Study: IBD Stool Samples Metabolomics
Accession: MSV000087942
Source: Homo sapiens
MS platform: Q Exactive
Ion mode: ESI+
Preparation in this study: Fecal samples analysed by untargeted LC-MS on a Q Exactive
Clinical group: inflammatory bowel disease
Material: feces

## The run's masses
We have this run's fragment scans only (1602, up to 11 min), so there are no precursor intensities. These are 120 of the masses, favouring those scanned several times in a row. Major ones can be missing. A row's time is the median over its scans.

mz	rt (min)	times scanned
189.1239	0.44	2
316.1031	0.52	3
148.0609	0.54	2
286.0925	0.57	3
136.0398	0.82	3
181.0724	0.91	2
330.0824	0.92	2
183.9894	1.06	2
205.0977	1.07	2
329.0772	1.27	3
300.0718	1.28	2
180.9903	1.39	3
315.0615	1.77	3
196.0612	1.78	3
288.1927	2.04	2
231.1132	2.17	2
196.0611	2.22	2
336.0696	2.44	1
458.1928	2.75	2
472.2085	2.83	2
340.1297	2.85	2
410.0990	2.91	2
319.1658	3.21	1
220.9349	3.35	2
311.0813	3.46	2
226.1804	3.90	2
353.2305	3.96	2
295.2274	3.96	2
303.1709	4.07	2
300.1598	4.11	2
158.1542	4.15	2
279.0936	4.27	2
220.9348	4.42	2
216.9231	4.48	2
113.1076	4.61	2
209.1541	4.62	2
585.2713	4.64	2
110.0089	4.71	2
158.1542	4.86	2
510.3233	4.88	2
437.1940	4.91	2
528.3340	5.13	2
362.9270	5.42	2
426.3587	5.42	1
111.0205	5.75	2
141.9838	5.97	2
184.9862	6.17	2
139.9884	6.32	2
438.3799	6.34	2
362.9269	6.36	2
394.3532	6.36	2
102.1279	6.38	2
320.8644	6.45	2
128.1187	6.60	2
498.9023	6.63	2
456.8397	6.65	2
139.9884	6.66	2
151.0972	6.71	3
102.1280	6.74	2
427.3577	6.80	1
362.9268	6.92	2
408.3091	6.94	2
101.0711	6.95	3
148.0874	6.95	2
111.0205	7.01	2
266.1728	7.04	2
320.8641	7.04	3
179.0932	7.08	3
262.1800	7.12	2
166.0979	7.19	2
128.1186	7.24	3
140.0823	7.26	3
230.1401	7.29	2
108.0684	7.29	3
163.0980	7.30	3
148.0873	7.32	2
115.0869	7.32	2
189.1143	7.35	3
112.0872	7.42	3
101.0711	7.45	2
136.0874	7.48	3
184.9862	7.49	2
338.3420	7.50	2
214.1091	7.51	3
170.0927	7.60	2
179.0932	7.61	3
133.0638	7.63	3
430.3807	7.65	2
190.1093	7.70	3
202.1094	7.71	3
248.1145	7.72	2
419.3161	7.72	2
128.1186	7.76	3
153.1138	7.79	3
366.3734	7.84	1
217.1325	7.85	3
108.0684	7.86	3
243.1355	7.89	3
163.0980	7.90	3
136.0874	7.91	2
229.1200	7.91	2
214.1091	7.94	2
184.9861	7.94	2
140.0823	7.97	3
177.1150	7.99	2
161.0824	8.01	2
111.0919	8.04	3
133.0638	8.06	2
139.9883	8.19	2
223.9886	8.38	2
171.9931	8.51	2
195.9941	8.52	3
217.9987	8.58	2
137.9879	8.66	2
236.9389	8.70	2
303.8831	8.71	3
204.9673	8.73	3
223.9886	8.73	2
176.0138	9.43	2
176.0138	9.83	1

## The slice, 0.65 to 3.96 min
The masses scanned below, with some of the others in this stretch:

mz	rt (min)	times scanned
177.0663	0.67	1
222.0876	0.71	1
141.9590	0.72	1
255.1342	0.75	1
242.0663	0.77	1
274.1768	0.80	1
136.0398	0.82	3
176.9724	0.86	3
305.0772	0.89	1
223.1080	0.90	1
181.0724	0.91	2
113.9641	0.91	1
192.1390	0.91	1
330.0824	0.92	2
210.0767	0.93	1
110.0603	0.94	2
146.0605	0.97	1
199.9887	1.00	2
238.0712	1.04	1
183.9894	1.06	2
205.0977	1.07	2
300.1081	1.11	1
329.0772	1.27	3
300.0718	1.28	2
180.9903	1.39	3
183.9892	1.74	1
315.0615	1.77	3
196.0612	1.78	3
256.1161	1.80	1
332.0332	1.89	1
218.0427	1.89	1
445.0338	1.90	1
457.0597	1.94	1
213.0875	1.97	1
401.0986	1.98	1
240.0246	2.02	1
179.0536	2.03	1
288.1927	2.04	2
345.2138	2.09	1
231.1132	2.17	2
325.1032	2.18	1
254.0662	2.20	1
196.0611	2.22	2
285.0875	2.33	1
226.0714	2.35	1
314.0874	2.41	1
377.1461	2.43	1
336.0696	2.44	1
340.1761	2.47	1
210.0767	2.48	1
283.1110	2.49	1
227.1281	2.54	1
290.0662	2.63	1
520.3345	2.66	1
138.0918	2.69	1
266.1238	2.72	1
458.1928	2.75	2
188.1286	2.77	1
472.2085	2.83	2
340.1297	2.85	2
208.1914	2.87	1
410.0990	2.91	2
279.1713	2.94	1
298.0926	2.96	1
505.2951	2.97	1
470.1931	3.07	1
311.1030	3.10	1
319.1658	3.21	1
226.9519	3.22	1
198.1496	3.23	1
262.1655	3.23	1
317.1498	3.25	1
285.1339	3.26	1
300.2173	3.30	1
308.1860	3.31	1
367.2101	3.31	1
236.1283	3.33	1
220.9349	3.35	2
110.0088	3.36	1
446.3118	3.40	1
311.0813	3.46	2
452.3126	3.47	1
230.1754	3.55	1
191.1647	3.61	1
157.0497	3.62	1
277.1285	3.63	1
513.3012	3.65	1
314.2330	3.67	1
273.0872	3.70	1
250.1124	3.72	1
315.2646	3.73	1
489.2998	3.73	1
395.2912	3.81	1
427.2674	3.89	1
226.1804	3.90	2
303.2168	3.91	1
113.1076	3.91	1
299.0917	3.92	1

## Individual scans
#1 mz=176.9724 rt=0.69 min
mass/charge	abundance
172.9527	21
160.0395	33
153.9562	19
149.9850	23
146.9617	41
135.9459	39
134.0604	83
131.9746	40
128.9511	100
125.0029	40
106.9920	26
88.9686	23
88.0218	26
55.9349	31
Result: Likely inorganic or metal-containing ion. (p = 0.80)

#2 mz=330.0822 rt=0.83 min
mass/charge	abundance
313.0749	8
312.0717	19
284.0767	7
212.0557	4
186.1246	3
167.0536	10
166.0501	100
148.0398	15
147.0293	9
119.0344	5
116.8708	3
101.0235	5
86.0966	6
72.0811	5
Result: Ion formula C13H16NO9+; adduct and structure open. (p = 0.99).
Peak assignments:
  72.0811 C4H10N+
  86.0966 C5H12N+
  101.0235 C4H5O3+
  119.0344 C4H7O4+
  147.0293 C5H7O5+
  148.0398 C8H6NO2+
  166.0501 C8H8NO3+
  212.0557 C9H10NO5+
  284.0767 C12H14NO7+ loss of CH2O2
  312.0717 C13H14NO8+ loss of H2O

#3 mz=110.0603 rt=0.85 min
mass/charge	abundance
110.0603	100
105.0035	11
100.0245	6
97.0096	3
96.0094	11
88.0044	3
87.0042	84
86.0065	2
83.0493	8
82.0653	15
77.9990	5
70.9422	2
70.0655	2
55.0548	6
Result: Tentative composition C6H8NO+. A better scan would help confirm this.

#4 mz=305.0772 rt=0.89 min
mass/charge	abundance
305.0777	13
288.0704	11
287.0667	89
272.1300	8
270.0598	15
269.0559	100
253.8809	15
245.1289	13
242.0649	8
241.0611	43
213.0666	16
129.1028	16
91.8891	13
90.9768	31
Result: C14H13N2O6+; most likely C14H12N2O6 as [M+H]+. No structure assigned. (p = 0.96).
Candidates for C14H12N2O6 [M+H]+, with the chance of each:
  O=C(O)C1Cc2cc3c(cc2NC1=O)NC(=O)C(C(=O)O)C3 (10%)
  none of these (90%)
Peak assignments:
  213.0666 C12H9N2O2+ loss of C2H4O4
  241.0611 C13H9N2O3+ loss of CH2O2 + H2O
  269.0559 C14H9N2O4+ loss of 2 H2O
  287.0667 C14H11N2O5+ loss of H2O
  305.0777 C14H13N2O6+ (precursor)

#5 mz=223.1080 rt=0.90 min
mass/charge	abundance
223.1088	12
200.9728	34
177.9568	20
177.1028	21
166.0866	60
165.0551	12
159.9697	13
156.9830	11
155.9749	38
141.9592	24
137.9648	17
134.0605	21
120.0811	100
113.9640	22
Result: Likely Glycyl-phenylalanine, NCC(=O)NC(Cc1ccccc1)C(=O)O or a close isomer (C11H14N2O3, [M+H]+). (p = 0.86).
Peak assignments:
  120.0811 C8H10N+
  134.0605 C8H8NO+ loss of C3H7NO2
  165.0551 C9H9O3+ loss of C2H6N2
  166.0866 C9H12NO2+ loss of C2H3NO
  177.1028 C10H13N2O+ loss of CH2O2
  223.1088 C11H15N2O3+ (precursor)

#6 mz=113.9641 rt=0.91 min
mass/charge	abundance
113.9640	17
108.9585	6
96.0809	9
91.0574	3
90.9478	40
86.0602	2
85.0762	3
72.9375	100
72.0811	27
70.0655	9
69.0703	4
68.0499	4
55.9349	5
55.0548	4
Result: Reads as iron adduct ion (FeC2H4NO+). (p = 0.97)

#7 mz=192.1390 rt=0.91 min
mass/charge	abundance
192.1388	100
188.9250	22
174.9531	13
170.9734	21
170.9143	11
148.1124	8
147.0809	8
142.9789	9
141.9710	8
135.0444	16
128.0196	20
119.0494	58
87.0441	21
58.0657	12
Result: Tentatively DEET, CCN(CC)C(=O)c1cccc(C)c1 or a related isomer (C12H17NO, [M+H]+).

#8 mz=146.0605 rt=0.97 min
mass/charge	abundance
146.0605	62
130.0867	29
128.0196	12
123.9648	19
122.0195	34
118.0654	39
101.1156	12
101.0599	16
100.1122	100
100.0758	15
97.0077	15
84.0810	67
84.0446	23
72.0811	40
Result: Ion formula C9H8NO+; adduct and structure open. A better scan would help confirm this. Some main peaks are unassigned, so the spectrum may be mixed.

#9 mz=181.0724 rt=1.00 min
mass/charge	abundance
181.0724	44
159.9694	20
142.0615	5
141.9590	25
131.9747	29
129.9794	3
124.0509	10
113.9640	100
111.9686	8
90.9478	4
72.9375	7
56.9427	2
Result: Ion formula C7H9N4O2+; adduct and structure open. Some main peaks are unassigned, so the spectrum may be mixed.

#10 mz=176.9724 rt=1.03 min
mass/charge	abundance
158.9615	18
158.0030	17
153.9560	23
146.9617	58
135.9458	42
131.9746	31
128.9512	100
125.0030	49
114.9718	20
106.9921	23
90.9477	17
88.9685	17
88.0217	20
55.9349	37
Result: Likely inorganic or metal-containing ion. (p = 0.80)

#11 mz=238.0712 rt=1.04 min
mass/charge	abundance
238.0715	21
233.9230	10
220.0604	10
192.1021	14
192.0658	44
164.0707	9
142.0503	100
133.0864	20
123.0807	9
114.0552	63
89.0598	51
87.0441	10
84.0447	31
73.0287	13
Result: [M+H]+ of C11H11NO5; best candidate, uncertain: O=C(CN1C(=O)CCC1C(=O)O)c1ccco1. (p = 0.64).
Candidates for C11H11NO5 [M+H]+, with the chance of each:
  O=C(CN1C(=O)CCC1C(=O)O)c1ccco1 (64%)
  none of these (36%)
Peak assignments:
  73.0287 C3H5O2+
  84.0447 C4H6NO+
  87.0441 C4H7O2+
  114.0552 C5H8NO2+
  123.0807 C8H11O+
  142.0503 C6H8NO3+ loss of C5H4O2
  164.0707 C9H10NO2+ loss of C2H2O3
  192.0658 C10H10NO3+ loss of CH2O2
  220.0604 C11H10NO4+ loss of H2O
  238.0715 C11H12NO5+ (precursor)

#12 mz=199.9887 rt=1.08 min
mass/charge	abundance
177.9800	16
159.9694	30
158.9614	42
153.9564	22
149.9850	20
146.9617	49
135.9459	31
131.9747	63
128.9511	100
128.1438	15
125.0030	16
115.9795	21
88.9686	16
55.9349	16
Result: Likely inorganic or metal-containing ion. (p = 0.80)

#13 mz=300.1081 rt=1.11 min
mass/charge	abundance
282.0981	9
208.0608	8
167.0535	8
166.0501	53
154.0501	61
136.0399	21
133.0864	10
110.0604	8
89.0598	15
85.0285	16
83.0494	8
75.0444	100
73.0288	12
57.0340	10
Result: C13H18NO7+; most likely C13H17NO7 as [M+H]+. No structure assigned. (p = 0.96).
Peak assignments:
  57.0340 C3H5O+
  73.0288 C3H5O2+
  75.0444 C3H7O2+
  83.0494 C5H7O+
  85.0285 C4H5O2+
  89.0598 C4H9O2+
  110.0604 C6H8NO+
  133.0864 C6H13O3+
  136.0399 C7H6NO2+
  154.0501 C7H8NO3+
  166.0501 C8H8NO3+
  208.0608 C10H10NO4+ loss of C3H8O3
  282.0981 C13H16NO6+ loss of H2O

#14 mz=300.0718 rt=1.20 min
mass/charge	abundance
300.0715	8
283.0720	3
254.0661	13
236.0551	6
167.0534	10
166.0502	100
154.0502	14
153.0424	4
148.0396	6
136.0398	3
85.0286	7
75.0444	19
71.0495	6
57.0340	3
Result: C12H14NO8+; most likely C12H13NO8 as [M+H]+. No structure assigned. (p = 0.98).
Peak assignments:
  71.0495 C4H7O+
  75.0444 C3H7O2+
  85.0286 C4H5O2+
  148.0396 C8H6NO2+
  154.0502 C7H8NO3+
  166.0502 C8H8NO3+
  236.0551 C11H10NO5+ loss of CH2O2 + H2O
  254.0661 C11H12NO6+ loss of CH2O2
  300.0715 C12H14NO8+ (precursor)

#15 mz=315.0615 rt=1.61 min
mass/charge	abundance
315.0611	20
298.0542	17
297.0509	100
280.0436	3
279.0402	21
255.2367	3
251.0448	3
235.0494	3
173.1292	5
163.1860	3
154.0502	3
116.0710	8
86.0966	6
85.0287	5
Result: C15H11N2O6+; most likely C15H10N2O6 as [M+H]+. No structure assigned. (p = 0.94).
Peak assignments:
  85.0287 C4H5O2+
  297.0509 C15H9N2O5+ loss of H2O
  315.0611 C15H11N2O6+ (precursor)

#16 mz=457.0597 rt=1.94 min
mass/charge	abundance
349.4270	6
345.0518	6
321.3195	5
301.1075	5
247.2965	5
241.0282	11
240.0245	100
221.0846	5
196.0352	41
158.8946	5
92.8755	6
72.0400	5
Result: Tentative formulas, best first: C22H17O9S+ 0.33; C14H21N2O11S2+ 0.09.

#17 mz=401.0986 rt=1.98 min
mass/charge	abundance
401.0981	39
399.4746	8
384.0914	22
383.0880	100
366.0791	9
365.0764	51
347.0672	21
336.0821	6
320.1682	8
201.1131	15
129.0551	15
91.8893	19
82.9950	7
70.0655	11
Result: Tentative formulas, best first: C19H17N2O8+ 0.81. The first would be C19H16N2O8 as [M+H]+. Assuming C19H17N2O8+: fragment formulas: 383.0880 C19H15N2O7+, 365.0764 C19H13N2O6+, 347.0672 C19H11N2O5+, 129.0551 C6H9O3+, 70.0655 C4H8N+. Losses from the precursor: H2O to 383.0880, 3 H2O to 347.0672.

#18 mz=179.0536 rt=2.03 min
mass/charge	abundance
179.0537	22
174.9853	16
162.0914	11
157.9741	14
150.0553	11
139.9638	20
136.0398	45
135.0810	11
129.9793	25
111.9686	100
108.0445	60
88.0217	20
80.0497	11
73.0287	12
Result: Tentative composition C9H8NO3+. The selected precursor is its M+1 isotope peak.

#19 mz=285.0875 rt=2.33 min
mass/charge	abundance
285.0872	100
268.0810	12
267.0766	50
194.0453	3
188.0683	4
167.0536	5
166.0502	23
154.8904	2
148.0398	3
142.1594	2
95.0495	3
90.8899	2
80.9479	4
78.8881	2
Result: Tentative composition C15H13N2O4+. (p = 0.65).
Candidates for C15H12N2O4 [M+H]+, with the chance of each:
  Griseoluteic acid, COc1ccc(CO)c2nc3cccc(C(=O)O)c3nc12 (20%)
  none of these (80%)
Peak assignments:
  95.0495 C6H7O+
  148.0398 C8H6NO2+
  166.0502 C8H8NO3+
  194.0453 C9H8NO4+ loss of C6H5N
  267.0766 C15H11N2O3+ loss of H2O
  285.0872 C15H13N2O4+ (precursor)

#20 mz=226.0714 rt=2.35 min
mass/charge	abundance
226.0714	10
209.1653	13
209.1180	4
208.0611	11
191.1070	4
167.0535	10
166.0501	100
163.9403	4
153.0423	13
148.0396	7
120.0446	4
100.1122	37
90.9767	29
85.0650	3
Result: Tentative composition C10H12NO5+. Another ion of the same compound would help confirm this. (p = 0.79).
Peak assignments:
  148.0396 C8H6NO2+ loss of C2H6O3
  153.0423 C7H7NO3+•
  166.0501 C8H8NO3+ loss of C2H4O2
  208.0611 C10H10NO4+ loss of H2O
  226.0714 C10H12NO5+ (precursor)

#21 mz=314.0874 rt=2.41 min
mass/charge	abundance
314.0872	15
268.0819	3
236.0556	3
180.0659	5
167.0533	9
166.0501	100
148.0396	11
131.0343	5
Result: Tentatively CC(O)(CC(Nc1cc(C(=O)O)ccc1O)C(=O)O)C(=O)O or a related isomer (C13H15NO8, [M+H]+). (p = 0.62).
Candidates for C13H15NO8 [M+H]+, with the chance of each:
  CC(O)(CC(Nc1cc(C(=O)O)ccc1O)C(=O)O)C(=O)O (37%)
  none of these (63%)
Peak assignments:
  131.0343 C5H7O4+
  148.0396 C8H6NO2+
  166.0501 C8H8NO3+
  180.0659 C9H10NO3+
  314.0872 C13H16NO8+ (precursor)

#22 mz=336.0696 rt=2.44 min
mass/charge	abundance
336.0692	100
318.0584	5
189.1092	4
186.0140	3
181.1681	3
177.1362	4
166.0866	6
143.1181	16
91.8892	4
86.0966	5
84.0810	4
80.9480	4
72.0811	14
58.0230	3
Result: Appears at about the same time as scan 21, and the two masses fit one molecule, C13H15NO8, as [M+H]+ there and [M+Na]+ here. The ion is then C13H15NNaO8+.

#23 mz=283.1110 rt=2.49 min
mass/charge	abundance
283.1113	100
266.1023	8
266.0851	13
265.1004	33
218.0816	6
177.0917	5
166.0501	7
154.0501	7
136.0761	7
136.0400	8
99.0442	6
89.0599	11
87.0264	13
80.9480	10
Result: C13H19N2O3S+; most likely C13H18N2O3S as [M+H]+. No structure assigned. (p = 0.81). Likely class: Benzene and substituted derivatives.
Peak assignments:
  87.0264 C4H7S+
  99.0442 C5H7O2+
  136.0400 C7H6NO2+
  136.0761 C8H10NO+
  154.0501 C7H8NO3+
  166.0501 C8H8NO3+
  177.0917 C11H13O2+
  218.0816 C12H12NO3+
  265.1004 C13H17N2O2S+ loss of H2O
  266.0851 C13H16NO3S+ loss of NH3
  283.1113 C13H19N2O3S+ (precursor)

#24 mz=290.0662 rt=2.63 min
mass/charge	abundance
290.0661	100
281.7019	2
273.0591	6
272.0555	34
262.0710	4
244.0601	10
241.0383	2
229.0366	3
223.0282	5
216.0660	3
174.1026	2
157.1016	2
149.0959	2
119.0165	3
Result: C14H12NO6+; most likely C14H11NO6 as [M+H]+. No structure assigned. (p = 0.75).
Candidates for C14H11NO6 [M+H]+, with the chance of each:
  Cc1c(O)c2c(c3c1OC(C)(O)C3=O)C(=O)C=C(N)C2=O (29%)
  none of these (71%)
Peak assignments:
  216.0660 C12H10NO3+ loss of C2H2O3
  244.0601 C13H10NO4+ loss of CH2O2
  262.0710 C13H12NO5+ loss of CO
  272.0555 C14H10NO5+ loss of H2O
  290.0661 C14H12NO6+ (precursor)

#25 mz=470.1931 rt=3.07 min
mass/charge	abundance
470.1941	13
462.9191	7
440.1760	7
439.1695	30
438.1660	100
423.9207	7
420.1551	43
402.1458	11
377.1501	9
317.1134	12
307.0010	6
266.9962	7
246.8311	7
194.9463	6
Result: Tentative composition C24H28N3O7+. (p = 0.70).
Peak assignments:
  317.1134 C16H17N2O5+
  377.1501 C22H21N2O4+ loss of C2H7NO3
  402.1458 C23H20N3O4+
  420.1551 C23H22N3O5+
  438.1660 C23H24N3O6+ loss of CH4O
  470.1941 C24H28N3O7+ (precursor)

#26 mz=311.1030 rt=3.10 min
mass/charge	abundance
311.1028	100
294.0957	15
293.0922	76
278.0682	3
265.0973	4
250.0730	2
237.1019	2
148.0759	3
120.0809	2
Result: Ion formula C17H15N2O4+; adduct and structure open. (p = 1.00).
Peak assignments:
  148.0759 C9H10NO+
  265.0973 C16H13N2O2+ loss of CH2O2
  293.0922 C17H13N2O3+ loss of H2O
  311.1028 C17H15N2O4+ (precursor)

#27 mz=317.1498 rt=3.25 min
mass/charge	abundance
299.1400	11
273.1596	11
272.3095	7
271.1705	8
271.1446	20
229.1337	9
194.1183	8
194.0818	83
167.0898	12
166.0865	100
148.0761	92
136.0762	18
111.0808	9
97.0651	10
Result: Ion formula C17H21N2O4+; adduct and structure open. (p = 0.99).
Peak assignments:
  97.0651 C6H9O+
  111.0808 C7H11O+
  136.0762 C8H10NO+
  148.0761 C9H10NO+
  166.0865 C9H12NO2+
  194.0818 C10H12NO3+
  194.1183 C11H16NO2+
  229.1337 C14H17N2O+ loss of C3H4O3
  271.1446 C16H19N2O2+ loss of CH2O2
  273.1596 C16H21N2O2+ loss of CO2
  299.1400 C17H19N2O3+ loss of H2O

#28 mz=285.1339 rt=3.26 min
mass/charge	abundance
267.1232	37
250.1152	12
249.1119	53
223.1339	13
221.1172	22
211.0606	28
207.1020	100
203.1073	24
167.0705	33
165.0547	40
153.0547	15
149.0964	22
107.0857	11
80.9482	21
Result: C14H21O6+; most likely C14H20O6 as [M+H]+. No structure assigned. (p = 0.94).
Candidates for C14H20O6 [M+H]+, with the chance of each:
  Cc1c(CCCC(C)O)oc(CCC(=O)O)c1C(=O)O (29%)
  CCC(O)CCc1oc(CCC(=O)O)c(C(=O)O)c1C (in silico) (3%)
  none of these (68%)
Peak assignments:
  107.0857 C8H11+
  149.0964 C10H13O+
  153.0547 C8H9O3+
  165.0547 C9H9O3+
  167.0705 C9H11O3+
  203.1073 C13H15O2+
  207.1020 C12H15O3+ loss of C2H6O3
  211.0606 C10H11O5+ loss of C4H10O
  221.1172 C13H17O3+ loss of CH2O2 + H2O
  223.1339 C13H19O3+ loss of CH2O3
  249.1119 C14H17O4+ loss of 2 H2O
  267.1232 C14H19O5+ loss of H2O

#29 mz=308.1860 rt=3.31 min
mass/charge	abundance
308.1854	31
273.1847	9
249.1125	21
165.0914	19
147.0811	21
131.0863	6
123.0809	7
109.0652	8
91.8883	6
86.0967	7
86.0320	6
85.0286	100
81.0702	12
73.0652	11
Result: Ion formula C17H26NO4+; adduct and structure open. (p = 0.98).
Peak assignments:
  73.0652 C4H9O+
  81.0702 C6H9+
  85.0286 C4H5O2+
  86.0967 C5H12N+
  109.0652 C7H9O+
  123.0809 C8H11O+
  131.0863 C10H11+
  147.0811 C10H11O+
  165.0914 C10H13O2+
  249.1125 C14H17O4+ loss of C3H9N
  308.1854 C17H26NO4+ (precursor)

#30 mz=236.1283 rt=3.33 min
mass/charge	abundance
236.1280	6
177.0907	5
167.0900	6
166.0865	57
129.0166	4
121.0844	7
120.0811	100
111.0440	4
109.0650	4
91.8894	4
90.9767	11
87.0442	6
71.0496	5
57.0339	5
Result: Putatively Phe-C4:0 (C13H17NO3, [M+H]+): CCCC(=O)NC(Cc1ccccc1)C(=O)O.
Peak assignments:
  71.0496 C4H7O+ (*C(=O)CCC)
  120.0811 C8H10N+ phenylalanine immonium
  166.0865 C9H12NO2+ (*NC(Cc1ccccc1)C(=O)O)
  236.1280 C13H18NO3+ (precursor)

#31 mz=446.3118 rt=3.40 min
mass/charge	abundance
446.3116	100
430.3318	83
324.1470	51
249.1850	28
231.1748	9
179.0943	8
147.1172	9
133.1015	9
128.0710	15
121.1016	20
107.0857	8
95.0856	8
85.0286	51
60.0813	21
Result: Small ions: 147.1172 C11H15+, 133.1015 C10H13+, 128.0710 C6H10NO2+, 121.1016 C9H13+, 107.0857 C8H11+, 95.0856 C7H11+, 85.0286 C4H5O2+, 60.0813 C3H10N+.

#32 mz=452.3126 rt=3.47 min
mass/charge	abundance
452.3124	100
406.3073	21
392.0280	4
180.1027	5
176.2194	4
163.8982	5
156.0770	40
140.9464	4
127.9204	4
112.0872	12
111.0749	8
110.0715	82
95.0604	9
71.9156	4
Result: C24H42N3O5+; most likely C24H41N3O5 as [M+H]+. No structure assigned. (p = 0.92).
Candidates for C24H41N3O5 [M+H]+, with the chance of each:
  O=C(O)CCCCCCCCCCCCCCCCC(=O)NC(Cc1cnc[nH]1)C(=O)O (in silico) (12%)
  O=C(CCCCCCCC1OC1CCCCCCCCO)NC(Cc1cnc[nH]1)C(=O)O (in silico) (4%)
  none of these (84%)
Peak assignments:
  95.0604 C5H7N2+
  110.0715 C5H8N3+
  112.0872 C5H10N3+
  156.0770 C6H10N3O2+
  180.1027 C10H14NO2+
  406.3073 C23H40N3O3+ loss of CH2O2
  452.3124 C24H42N3O5+ (precursor)

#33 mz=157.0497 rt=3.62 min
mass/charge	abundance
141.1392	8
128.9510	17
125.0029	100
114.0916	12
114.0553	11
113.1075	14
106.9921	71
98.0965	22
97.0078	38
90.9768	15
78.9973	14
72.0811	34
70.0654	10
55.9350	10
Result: Ion formula C7H9O4+; adduct and structure open. Possibly formed in the source. Some main peaks are unassigned, so the spectrum may be mixed.

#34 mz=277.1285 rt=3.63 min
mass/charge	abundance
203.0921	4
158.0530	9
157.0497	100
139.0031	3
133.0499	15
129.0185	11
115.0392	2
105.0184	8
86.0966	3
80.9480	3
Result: Putatively Triethyl citrate (C12H20O7, [M+H]+): O(CC)C(=O)CC(O)(CC(=O)OCC)C(=O)OCC A positional isomer or stereoisomer could give the same spectrum.
Peak assignments:
  105.0184 C3H5O4+
  115.0392 C5H7O3+
  129.0185 C5H5O4+
  133.0499 C5H9O4+
  157.0497 C7H9O4+
  203.0921 C9H15O5+ loss of C3H6O2

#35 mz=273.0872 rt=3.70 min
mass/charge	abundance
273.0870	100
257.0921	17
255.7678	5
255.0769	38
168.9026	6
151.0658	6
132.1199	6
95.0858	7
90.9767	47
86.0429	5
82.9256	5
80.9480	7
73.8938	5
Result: Ion formula C14H13N2O4+; adduct and structure open. A better scan would help confirm this.

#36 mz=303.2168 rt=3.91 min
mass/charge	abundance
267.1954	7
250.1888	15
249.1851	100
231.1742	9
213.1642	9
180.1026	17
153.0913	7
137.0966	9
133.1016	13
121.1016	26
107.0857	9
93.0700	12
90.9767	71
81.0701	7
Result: C16H31O5+; most likely C16H30O5 as [M+H]+. No structure assigned. (p = 0.95).
Peak assignments:
  81.0701 C6H9+
  93.0700 C7H9+
  107.0857 C8H11+
  121.1016 C9H13+
  133.1016 C10H13+
  137.0966 C9H13O+
  153.0913 C9H13O2+
  213.1642 C16H21+
  231.1742 C16H23O+
  249.1851 C16H25O2+ loss of 3 H2O
  267.1954 C16H27O3+ loss of 2 H2O

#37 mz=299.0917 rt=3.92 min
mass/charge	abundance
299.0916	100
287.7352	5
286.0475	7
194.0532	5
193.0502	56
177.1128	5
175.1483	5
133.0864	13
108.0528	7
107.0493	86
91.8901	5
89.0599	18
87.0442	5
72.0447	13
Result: C17H15O5+; most likely C17H14O5 as [M+H]+. No structure assigned. (p = 0.93).
Peak assignments:
  87.0442 C4H7O2+
  107.0493 C7H7O+
  193.0502 C10H9O4+
  299.0916 C17H15O5+ (precursor)

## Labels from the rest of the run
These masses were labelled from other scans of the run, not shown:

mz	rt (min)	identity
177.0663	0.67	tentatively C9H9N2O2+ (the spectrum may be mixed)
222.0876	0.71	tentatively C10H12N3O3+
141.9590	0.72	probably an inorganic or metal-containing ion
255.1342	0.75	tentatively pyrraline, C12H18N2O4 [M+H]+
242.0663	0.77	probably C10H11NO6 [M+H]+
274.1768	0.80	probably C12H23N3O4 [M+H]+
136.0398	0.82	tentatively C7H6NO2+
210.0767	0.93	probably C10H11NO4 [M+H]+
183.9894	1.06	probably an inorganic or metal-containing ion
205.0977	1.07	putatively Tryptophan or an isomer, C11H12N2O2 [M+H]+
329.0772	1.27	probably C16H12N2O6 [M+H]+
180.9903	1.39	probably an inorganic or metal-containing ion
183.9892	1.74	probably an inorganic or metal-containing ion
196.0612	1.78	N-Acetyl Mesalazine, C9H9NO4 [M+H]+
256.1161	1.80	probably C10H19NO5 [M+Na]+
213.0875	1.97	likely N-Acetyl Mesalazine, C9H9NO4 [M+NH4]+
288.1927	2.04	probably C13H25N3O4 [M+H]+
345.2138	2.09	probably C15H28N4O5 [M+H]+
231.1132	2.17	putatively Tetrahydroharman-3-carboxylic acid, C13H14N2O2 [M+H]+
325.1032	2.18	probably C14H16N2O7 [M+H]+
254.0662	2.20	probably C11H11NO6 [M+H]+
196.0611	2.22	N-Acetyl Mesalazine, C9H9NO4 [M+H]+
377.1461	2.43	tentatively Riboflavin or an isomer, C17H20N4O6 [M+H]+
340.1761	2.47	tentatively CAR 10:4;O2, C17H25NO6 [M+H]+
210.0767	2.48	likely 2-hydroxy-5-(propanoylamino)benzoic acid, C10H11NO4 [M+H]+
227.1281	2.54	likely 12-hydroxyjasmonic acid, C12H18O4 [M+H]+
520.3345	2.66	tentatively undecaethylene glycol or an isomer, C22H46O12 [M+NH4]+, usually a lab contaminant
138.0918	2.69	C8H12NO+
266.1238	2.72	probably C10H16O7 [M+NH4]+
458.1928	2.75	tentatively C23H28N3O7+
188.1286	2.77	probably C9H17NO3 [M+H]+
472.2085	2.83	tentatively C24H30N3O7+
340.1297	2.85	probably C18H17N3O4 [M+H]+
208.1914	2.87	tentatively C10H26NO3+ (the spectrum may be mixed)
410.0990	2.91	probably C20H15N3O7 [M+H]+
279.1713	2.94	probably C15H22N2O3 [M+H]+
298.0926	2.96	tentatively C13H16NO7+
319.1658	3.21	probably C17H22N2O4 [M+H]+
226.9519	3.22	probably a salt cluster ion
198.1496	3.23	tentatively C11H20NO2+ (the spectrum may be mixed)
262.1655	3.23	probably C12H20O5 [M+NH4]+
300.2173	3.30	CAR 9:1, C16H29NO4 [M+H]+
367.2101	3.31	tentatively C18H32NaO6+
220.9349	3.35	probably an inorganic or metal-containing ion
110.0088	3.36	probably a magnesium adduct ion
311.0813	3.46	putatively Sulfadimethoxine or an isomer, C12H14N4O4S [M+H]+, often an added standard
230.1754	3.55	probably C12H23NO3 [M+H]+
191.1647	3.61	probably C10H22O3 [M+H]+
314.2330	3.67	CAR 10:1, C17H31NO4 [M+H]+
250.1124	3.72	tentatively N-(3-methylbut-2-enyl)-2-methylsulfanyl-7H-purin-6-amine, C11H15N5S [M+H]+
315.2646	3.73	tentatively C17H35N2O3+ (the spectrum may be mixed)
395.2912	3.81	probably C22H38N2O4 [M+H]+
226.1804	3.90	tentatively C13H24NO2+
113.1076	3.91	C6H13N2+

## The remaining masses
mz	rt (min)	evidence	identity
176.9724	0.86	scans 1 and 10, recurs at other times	probably an inorganic or metal-containing ion (perhaps background, or a peak's tail)
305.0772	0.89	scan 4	probably C14H12N2O6 [M+H]+
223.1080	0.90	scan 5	likely Glycyl-phenylalanine or an isomer, C11H14N2O3 [M+H]+
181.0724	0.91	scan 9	probably C7H9N4O2+ (the spectrum may be mixed)
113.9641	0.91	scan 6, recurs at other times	probably an iron adduct ion (perhaps background, or a peak's tail)
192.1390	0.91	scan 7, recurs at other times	tentatively DEET or an isomer, C12H17NO [M+H]+ (perhaps background, or a peak's tail)
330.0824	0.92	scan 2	C13H16NO9+
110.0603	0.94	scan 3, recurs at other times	tentatively C6H8NO+ (perhaps background, or a peak's tail)
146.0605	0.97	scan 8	probably C9H8NO+ (the spectrum may be mixed)
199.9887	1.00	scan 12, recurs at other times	probably an inorganic or metal-containing ion (perhaps background, or a peak's tail)
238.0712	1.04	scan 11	tentatively O=C(CN1C(=O)CCC1C(=O)O)c1ccco1, C11H11NO5 [M+H]+
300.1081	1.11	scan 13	probably C13H17NO7 [M+H]+
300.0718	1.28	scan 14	probably C12H13NO8 [M+H]+
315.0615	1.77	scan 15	probably C15H10N2O6 [M+H]+
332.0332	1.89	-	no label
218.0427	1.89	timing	probably [M+Na]+ of the molecule that gives 213.0875 (likely N-Acetyl Mesalazine)
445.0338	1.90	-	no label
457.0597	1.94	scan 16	no label
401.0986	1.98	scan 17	no label
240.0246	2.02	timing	probably [M+2Na-H]+ of the molecule that gives 213.0875 (likely N-Acetyl Mesalazine)
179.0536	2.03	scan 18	perhaps an isotope peak of C9H8NO3+
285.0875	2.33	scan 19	tentatively C15H13N2O4+
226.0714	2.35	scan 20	tentatively C10H12NO5+
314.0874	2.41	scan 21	tentatively CC(O)(CC(Nc1cc(C(=O)O)ccc1O)C(=O)O)C(=O)O or an isomer, C13H15NO8 [M+H]+
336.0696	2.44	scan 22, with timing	probably [M+Na]+ of the molecule that gives 314.0874 (tentatively CC(O)(CC(Nc1cc(C(=O)O)ccc1O)C(=O)O)C(=O)O or an isomer)
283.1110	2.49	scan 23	probably C13H18N2O3S [M+H]+
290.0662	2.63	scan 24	probably C14H11NO6 [M+H]+
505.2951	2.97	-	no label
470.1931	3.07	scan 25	tentatively C24H28N3O7+
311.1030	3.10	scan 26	C17H15N2O4+
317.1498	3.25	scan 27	C17H21N2O4+
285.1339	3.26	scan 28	probably C14H20O6 [M+H]+
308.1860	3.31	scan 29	C17H26NO4+
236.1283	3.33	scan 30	putatively Phe-C4:0, C13H17NO3 [M+H]+
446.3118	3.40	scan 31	no label
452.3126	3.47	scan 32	probably C24H41N3O5 [M+H]+
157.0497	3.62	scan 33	probably C7H9O4+ (the spectrum may be mixed)
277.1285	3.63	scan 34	putatively Triethyl citrate, C12H20O7 [M+H]+, usually a lab contaminant
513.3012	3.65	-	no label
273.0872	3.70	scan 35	probably C14H13N2O4+
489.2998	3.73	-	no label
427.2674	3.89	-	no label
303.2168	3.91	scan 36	probably C16H30O5 [M+H]+
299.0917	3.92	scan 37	probably C17H14O5 [M+H]+

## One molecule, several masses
- At 1.97 min, 3 masses probably come from one molecule, likely N-Acetyl Mesalazine (C9H9NO4): 213.0875 [M+NH4]+, 218.0427 [M+Na]+ and 240.0246 [M+2Na-H]+.
- At 2.41 min, 2 masses probably come from one molecule, tentatively CC(O)(CC(Nc1cc(C(=O)O)ccc1O)C(=O)O)C(=O)O or an isomer (C13H15NO8): 314.0874 [M+H]+ and 336.0696 [M+Na]+.